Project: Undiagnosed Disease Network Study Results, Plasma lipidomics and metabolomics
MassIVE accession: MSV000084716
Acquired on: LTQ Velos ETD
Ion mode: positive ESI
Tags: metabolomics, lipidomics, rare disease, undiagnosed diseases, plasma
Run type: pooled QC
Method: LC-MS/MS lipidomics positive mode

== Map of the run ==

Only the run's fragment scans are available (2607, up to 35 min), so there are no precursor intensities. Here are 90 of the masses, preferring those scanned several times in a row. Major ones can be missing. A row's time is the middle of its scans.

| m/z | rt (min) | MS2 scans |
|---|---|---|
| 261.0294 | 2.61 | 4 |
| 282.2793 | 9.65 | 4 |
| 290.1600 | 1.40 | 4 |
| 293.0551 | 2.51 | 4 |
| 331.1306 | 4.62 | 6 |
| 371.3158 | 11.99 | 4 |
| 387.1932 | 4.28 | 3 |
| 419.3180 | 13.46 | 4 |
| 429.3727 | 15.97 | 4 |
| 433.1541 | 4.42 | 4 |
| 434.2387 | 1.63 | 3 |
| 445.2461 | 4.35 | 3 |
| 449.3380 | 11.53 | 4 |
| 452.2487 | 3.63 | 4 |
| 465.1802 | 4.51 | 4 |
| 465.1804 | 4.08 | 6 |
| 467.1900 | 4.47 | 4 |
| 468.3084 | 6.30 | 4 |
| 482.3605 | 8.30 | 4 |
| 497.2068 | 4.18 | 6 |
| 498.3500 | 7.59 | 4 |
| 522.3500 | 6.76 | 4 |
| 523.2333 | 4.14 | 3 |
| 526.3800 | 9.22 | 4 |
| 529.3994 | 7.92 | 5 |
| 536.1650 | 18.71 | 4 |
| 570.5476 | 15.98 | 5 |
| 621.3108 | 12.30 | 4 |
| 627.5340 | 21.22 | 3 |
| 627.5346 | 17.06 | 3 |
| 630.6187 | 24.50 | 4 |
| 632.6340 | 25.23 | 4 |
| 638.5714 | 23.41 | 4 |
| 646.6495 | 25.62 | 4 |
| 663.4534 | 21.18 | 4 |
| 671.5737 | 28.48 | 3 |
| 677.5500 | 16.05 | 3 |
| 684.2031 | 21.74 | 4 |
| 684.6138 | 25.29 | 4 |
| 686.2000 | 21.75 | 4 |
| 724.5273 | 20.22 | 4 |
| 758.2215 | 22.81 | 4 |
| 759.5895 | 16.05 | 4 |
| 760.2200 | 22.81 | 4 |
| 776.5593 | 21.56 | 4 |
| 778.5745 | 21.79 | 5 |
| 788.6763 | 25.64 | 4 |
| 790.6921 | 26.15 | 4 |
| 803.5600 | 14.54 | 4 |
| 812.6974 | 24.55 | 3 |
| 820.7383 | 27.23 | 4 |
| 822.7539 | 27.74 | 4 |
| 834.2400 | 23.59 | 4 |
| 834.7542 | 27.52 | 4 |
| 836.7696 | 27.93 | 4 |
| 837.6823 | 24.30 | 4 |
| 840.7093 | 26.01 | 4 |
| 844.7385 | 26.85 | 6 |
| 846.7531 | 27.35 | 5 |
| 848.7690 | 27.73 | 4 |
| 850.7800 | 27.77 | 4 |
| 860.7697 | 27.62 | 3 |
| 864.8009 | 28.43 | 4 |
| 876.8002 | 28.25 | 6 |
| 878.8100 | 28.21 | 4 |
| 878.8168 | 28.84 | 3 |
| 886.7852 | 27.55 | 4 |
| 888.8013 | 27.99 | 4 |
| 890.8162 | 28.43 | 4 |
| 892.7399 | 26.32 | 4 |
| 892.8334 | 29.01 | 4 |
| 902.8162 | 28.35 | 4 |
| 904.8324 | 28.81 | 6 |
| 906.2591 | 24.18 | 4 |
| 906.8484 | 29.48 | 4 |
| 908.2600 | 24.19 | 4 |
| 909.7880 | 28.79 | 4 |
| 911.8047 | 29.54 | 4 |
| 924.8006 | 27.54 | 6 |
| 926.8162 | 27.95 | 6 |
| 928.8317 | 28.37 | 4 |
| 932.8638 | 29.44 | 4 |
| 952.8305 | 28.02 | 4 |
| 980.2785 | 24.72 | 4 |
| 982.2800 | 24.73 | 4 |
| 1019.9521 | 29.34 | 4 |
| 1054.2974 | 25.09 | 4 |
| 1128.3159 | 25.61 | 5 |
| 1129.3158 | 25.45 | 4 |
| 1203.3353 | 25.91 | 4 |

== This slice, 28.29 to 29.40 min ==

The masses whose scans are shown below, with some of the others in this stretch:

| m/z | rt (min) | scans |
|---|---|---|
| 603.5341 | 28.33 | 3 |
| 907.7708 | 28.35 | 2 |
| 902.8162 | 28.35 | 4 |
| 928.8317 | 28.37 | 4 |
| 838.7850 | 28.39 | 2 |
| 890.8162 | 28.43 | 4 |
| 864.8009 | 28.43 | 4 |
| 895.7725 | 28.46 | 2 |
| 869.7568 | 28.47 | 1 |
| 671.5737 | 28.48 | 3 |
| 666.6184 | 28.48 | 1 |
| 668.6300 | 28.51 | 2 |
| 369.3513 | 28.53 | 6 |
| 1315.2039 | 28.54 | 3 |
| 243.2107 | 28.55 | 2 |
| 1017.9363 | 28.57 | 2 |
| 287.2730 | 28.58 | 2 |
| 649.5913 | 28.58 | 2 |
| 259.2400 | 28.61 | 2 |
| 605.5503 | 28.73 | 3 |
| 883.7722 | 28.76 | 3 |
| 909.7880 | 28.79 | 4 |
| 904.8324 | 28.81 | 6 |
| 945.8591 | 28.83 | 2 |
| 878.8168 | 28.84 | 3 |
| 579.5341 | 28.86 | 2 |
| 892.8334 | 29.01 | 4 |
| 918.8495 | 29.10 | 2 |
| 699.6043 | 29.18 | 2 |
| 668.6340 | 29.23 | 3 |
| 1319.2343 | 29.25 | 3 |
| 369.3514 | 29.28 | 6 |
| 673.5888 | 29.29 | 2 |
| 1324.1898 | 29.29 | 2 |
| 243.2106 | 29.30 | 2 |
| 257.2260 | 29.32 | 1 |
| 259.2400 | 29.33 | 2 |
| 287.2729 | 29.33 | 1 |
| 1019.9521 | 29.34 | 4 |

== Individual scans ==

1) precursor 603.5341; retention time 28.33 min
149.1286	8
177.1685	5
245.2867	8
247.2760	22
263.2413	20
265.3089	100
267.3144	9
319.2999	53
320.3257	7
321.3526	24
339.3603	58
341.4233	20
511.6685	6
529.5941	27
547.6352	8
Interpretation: Peaks explained: 321.3526 C23H45+, 319.2999 C22H39O+. Tentative composition C39H71O4+.

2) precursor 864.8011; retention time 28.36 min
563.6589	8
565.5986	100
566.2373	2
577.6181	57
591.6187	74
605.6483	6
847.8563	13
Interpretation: Composition C54H106NO6+; not identified further. A better scan would help confirm this.

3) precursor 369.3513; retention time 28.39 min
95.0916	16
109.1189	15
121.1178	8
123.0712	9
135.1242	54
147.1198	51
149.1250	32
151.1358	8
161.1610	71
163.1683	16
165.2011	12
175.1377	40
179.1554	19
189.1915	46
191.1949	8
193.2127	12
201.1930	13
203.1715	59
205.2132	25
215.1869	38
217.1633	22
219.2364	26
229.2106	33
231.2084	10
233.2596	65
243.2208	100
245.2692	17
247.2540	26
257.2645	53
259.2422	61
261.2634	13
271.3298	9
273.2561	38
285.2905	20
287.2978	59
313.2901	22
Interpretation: Losses from the precursor: C4H8 to 313.2901. Composition C27H45+; not identified further. A better scan would help confirm this. Much of the strong signal is not assigned to this ion.

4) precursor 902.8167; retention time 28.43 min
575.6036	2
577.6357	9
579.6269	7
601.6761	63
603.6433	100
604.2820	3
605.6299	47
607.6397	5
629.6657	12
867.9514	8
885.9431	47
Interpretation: Fragments: 607.6397 C41H83O2+, 603.6433 C42H83O+. Tentative composition C57H108NO6+.

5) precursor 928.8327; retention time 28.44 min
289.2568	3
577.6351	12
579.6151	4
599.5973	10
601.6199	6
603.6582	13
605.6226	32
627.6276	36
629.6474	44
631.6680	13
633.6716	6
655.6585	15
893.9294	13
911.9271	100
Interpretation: Assigned ions: 627.6276 C40H83O4+, 605.6226 C41H81O2+. Tentative composition C59H110NO6+.

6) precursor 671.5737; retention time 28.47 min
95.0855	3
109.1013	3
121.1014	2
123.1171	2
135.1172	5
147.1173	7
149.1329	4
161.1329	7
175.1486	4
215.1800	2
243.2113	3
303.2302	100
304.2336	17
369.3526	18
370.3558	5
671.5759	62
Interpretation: Assigned product ions: 369.3526 C27H45+, 303.2302 C18H32NaO2+, 161.1329 C12H17+, 147.1173 C11H15+. Tentatively the lipid CE 18:2 (C45H76O2, [M+Na]+). Confidence 0.57.

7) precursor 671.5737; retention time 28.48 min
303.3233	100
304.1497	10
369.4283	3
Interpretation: Composition C45H76NaO2+; not identified further. A better scan would help confirm this. Much of the strong signal is not assigned to this ion.

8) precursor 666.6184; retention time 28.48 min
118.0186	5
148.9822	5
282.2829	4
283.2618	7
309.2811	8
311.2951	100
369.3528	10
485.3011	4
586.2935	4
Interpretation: Comes out with scan 6, and the two masses fit one molecule, C45H76O2, as [M+Na]+ there and [M+NH4]+ here. Tentatively the lipid CE 18:2 (C45H76O2, [M+NH4]+). A better scan would help confirm this. Confidence 0.54.

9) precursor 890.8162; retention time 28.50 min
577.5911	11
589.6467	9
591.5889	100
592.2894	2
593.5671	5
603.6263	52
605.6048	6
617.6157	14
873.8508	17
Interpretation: Composition C56H108NO6+; not identified further. A better scan would help confirm this.

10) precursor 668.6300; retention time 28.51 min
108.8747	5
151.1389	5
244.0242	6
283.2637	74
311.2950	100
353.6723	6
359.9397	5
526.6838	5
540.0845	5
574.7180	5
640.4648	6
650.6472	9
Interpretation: Tentative composition C45H82NO2+. A better scan would help confirm this. Confidence 0.64.

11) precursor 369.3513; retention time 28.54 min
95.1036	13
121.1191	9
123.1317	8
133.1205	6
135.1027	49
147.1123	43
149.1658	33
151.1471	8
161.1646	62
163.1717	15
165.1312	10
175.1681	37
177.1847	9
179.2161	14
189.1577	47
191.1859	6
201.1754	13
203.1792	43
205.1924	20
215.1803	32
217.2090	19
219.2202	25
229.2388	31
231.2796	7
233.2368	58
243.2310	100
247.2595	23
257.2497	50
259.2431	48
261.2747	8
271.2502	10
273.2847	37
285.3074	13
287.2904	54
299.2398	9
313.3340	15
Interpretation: Fragments: 259.2431 C19H31+, 203.1792 C15H23+. Tentative composition C27H45+. Much of the strong signal is not assigned to this ion.

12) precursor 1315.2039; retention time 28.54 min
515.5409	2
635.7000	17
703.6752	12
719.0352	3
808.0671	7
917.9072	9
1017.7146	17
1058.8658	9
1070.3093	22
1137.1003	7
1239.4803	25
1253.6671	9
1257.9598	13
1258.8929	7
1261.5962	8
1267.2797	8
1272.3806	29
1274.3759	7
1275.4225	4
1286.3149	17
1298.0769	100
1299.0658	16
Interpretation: Tentative composition C90H156NO4+. This ion alone may not settle the call. Much of the strong signal is not assigned to this ion.

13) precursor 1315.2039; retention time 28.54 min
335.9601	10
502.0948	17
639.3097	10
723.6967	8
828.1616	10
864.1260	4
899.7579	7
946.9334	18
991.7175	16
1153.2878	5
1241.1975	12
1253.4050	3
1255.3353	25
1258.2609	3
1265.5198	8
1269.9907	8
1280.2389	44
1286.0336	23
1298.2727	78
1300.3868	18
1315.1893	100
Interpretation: Tentative composition C90H156NO4+. This ion alone may not settle the call. Much of the strong signal is not assigned to this ion.

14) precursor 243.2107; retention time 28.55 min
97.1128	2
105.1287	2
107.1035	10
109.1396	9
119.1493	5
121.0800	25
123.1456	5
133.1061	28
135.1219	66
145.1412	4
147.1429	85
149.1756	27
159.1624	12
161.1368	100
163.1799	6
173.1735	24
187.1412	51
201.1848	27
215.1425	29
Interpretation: Composition C18H27+; not identified further. A better scan would help confirm this. Much of the strong signal is not assigned to this ion.

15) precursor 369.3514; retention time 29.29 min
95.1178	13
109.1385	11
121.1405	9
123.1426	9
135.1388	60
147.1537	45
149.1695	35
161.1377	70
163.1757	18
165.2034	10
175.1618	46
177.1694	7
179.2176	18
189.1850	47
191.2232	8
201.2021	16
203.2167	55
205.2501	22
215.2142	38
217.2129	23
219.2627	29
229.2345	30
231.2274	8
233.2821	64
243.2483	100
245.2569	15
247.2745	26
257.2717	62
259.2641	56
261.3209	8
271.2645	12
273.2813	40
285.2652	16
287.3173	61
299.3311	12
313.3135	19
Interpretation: Composition C27H45+; not identified further. A better scan would help confirm this. Much of the strong signal is not assigned to this ion.

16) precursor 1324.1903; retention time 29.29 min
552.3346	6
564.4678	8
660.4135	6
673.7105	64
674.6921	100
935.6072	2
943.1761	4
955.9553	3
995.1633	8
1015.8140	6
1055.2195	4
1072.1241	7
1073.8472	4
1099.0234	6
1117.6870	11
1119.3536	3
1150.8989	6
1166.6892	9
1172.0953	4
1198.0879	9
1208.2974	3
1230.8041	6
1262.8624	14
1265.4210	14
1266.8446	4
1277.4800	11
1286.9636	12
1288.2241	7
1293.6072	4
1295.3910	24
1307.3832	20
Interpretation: Tentative composition C90H156NaO4+. This ion alone may not settle the call. Much of the strong signal is not assigned to this ion.

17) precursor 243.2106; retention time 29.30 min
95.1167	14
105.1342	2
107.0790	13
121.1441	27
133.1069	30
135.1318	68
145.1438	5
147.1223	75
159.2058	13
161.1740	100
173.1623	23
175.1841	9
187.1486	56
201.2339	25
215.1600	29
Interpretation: Losses from the precursor: C4H8 to 187.1486. Composition C18H27+; not identified further. A better scan would help confirm this. Much of the strong signal is not assigned to this ion.

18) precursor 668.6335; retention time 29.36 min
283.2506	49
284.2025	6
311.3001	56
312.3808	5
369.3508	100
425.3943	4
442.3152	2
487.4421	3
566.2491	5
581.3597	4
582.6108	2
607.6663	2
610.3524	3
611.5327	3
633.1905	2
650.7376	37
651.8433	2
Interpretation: Assigned product ions: 369.3508 C27H45+, 284.2025 C19H26NO+. Composition C45H82NO2+; not identified further. Confidence 1.00.

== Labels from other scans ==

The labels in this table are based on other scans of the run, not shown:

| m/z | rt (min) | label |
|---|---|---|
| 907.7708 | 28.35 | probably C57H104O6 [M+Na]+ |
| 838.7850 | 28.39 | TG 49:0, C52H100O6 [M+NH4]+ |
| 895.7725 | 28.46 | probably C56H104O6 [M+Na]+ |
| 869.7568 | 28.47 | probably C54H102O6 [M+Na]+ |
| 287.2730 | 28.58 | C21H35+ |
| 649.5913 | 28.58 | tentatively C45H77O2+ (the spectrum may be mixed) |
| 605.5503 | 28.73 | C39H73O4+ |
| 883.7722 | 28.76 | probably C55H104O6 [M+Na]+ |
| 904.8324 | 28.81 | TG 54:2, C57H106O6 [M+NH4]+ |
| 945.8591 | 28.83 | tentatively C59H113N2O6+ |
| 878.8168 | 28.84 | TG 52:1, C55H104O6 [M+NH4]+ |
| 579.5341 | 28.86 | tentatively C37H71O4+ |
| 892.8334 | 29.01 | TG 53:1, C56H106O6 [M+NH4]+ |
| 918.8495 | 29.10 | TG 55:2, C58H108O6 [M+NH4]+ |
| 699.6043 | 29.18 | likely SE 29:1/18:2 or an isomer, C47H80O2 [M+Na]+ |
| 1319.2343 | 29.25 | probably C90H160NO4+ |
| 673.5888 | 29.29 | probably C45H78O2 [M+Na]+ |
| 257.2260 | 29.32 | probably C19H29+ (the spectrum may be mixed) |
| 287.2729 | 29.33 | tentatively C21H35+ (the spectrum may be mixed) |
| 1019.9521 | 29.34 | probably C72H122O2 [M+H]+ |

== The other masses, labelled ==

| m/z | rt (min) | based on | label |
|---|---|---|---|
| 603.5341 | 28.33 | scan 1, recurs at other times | tentatively C39H71O4+ (perhaps background, or a peak's tail) |
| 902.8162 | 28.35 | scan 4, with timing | probably [M+NH4]+ of the molecule that gives 907.7708 (C57H104O6) |
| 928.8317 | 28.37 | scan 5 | tentatively C59H110NO6+ |
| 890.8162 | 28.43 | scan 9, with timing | probably [M+NH4]+ of the molecule that gives 895.7725 (C56H104O6) |
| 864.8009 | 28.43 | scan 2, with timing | probably [M+NH4]+ of the molecule that gives 869.7568 (C54H102O6) |
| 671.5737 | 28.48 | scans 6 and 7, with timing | probably [M+Na]+ of the molecule that gives 666.6184 (tentatively CE 18:2) |
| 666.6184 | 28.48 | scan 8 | tentatively CE 18:2, C45H76O2 [M+NH4]+ |
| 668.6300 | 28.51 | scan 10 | tentatively C45H82NO2+ |
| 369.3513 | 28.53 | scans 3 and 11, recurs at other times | probably C27H45+ (the spectrum may be mixed) (perhaps background, or a peak's tail) |
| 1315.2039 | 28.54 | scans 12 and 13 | tentatively C90H156NO4+ (the spectrum may be mixed) |
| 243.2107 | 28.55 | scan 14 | probably C18H27+ (the spectrum may be mixed) |
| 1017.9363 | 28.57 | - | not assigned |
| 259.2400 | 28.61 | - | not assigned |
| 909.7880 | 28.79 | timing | probably [M+Na]+ of the molecule that gives 904.8324 (TG 54:2) |
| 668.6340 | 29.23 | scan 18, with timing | probably [M+NH4]+ of the molecule that gives 673.5888 (C45H78O2) |
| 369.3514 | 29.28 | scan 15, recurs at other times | probably C27H45+ (the spectrum may be mixed) (perhaps background, or a peak's tail) |
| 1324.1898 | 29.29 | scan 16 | tentatively C90H156NaO4+ (the spectrum may be mixed) |
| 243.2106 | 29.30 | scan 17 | probably C18H27+ (the spectrum may be mixed) |
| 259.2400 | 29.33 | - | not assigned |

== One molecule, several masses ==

- At 28.35 min, 2 masses probably come from one molecule, C57H104O6: 907.7708 [M+Na]+ and 902.8162 [M+NH4]+.
- At 28.46 min, 2 masses probably come from one molecule, C56H104O6: 895.7725 [M+Na]+ and 890.8162 [M+NH4]+.
- At 28.47 min, 2 masses probably come from one molecule, C54H102O6: 869.7568 [M+Na]+ and 864.8009 [M+NH4]+.
- At 28.48 min, 2 masses probably come from one molecule, tentatively CE 18:2 (C45H76O2): 666.6184 [M+NH4]+ and 671.5737 [M+Na]+.
- At 28.81 min, 2 masses probably come from one molecule, TG 54:2 (C57H106O6): 904.8324 [M+NH4]+ and 909.7880 [M+Na]+.
- At 29.29 min, 2 masses probably come from one molecule, C45H78O2: 673.5888 [M+Na]+ and 668.6340 [M+NH4]+.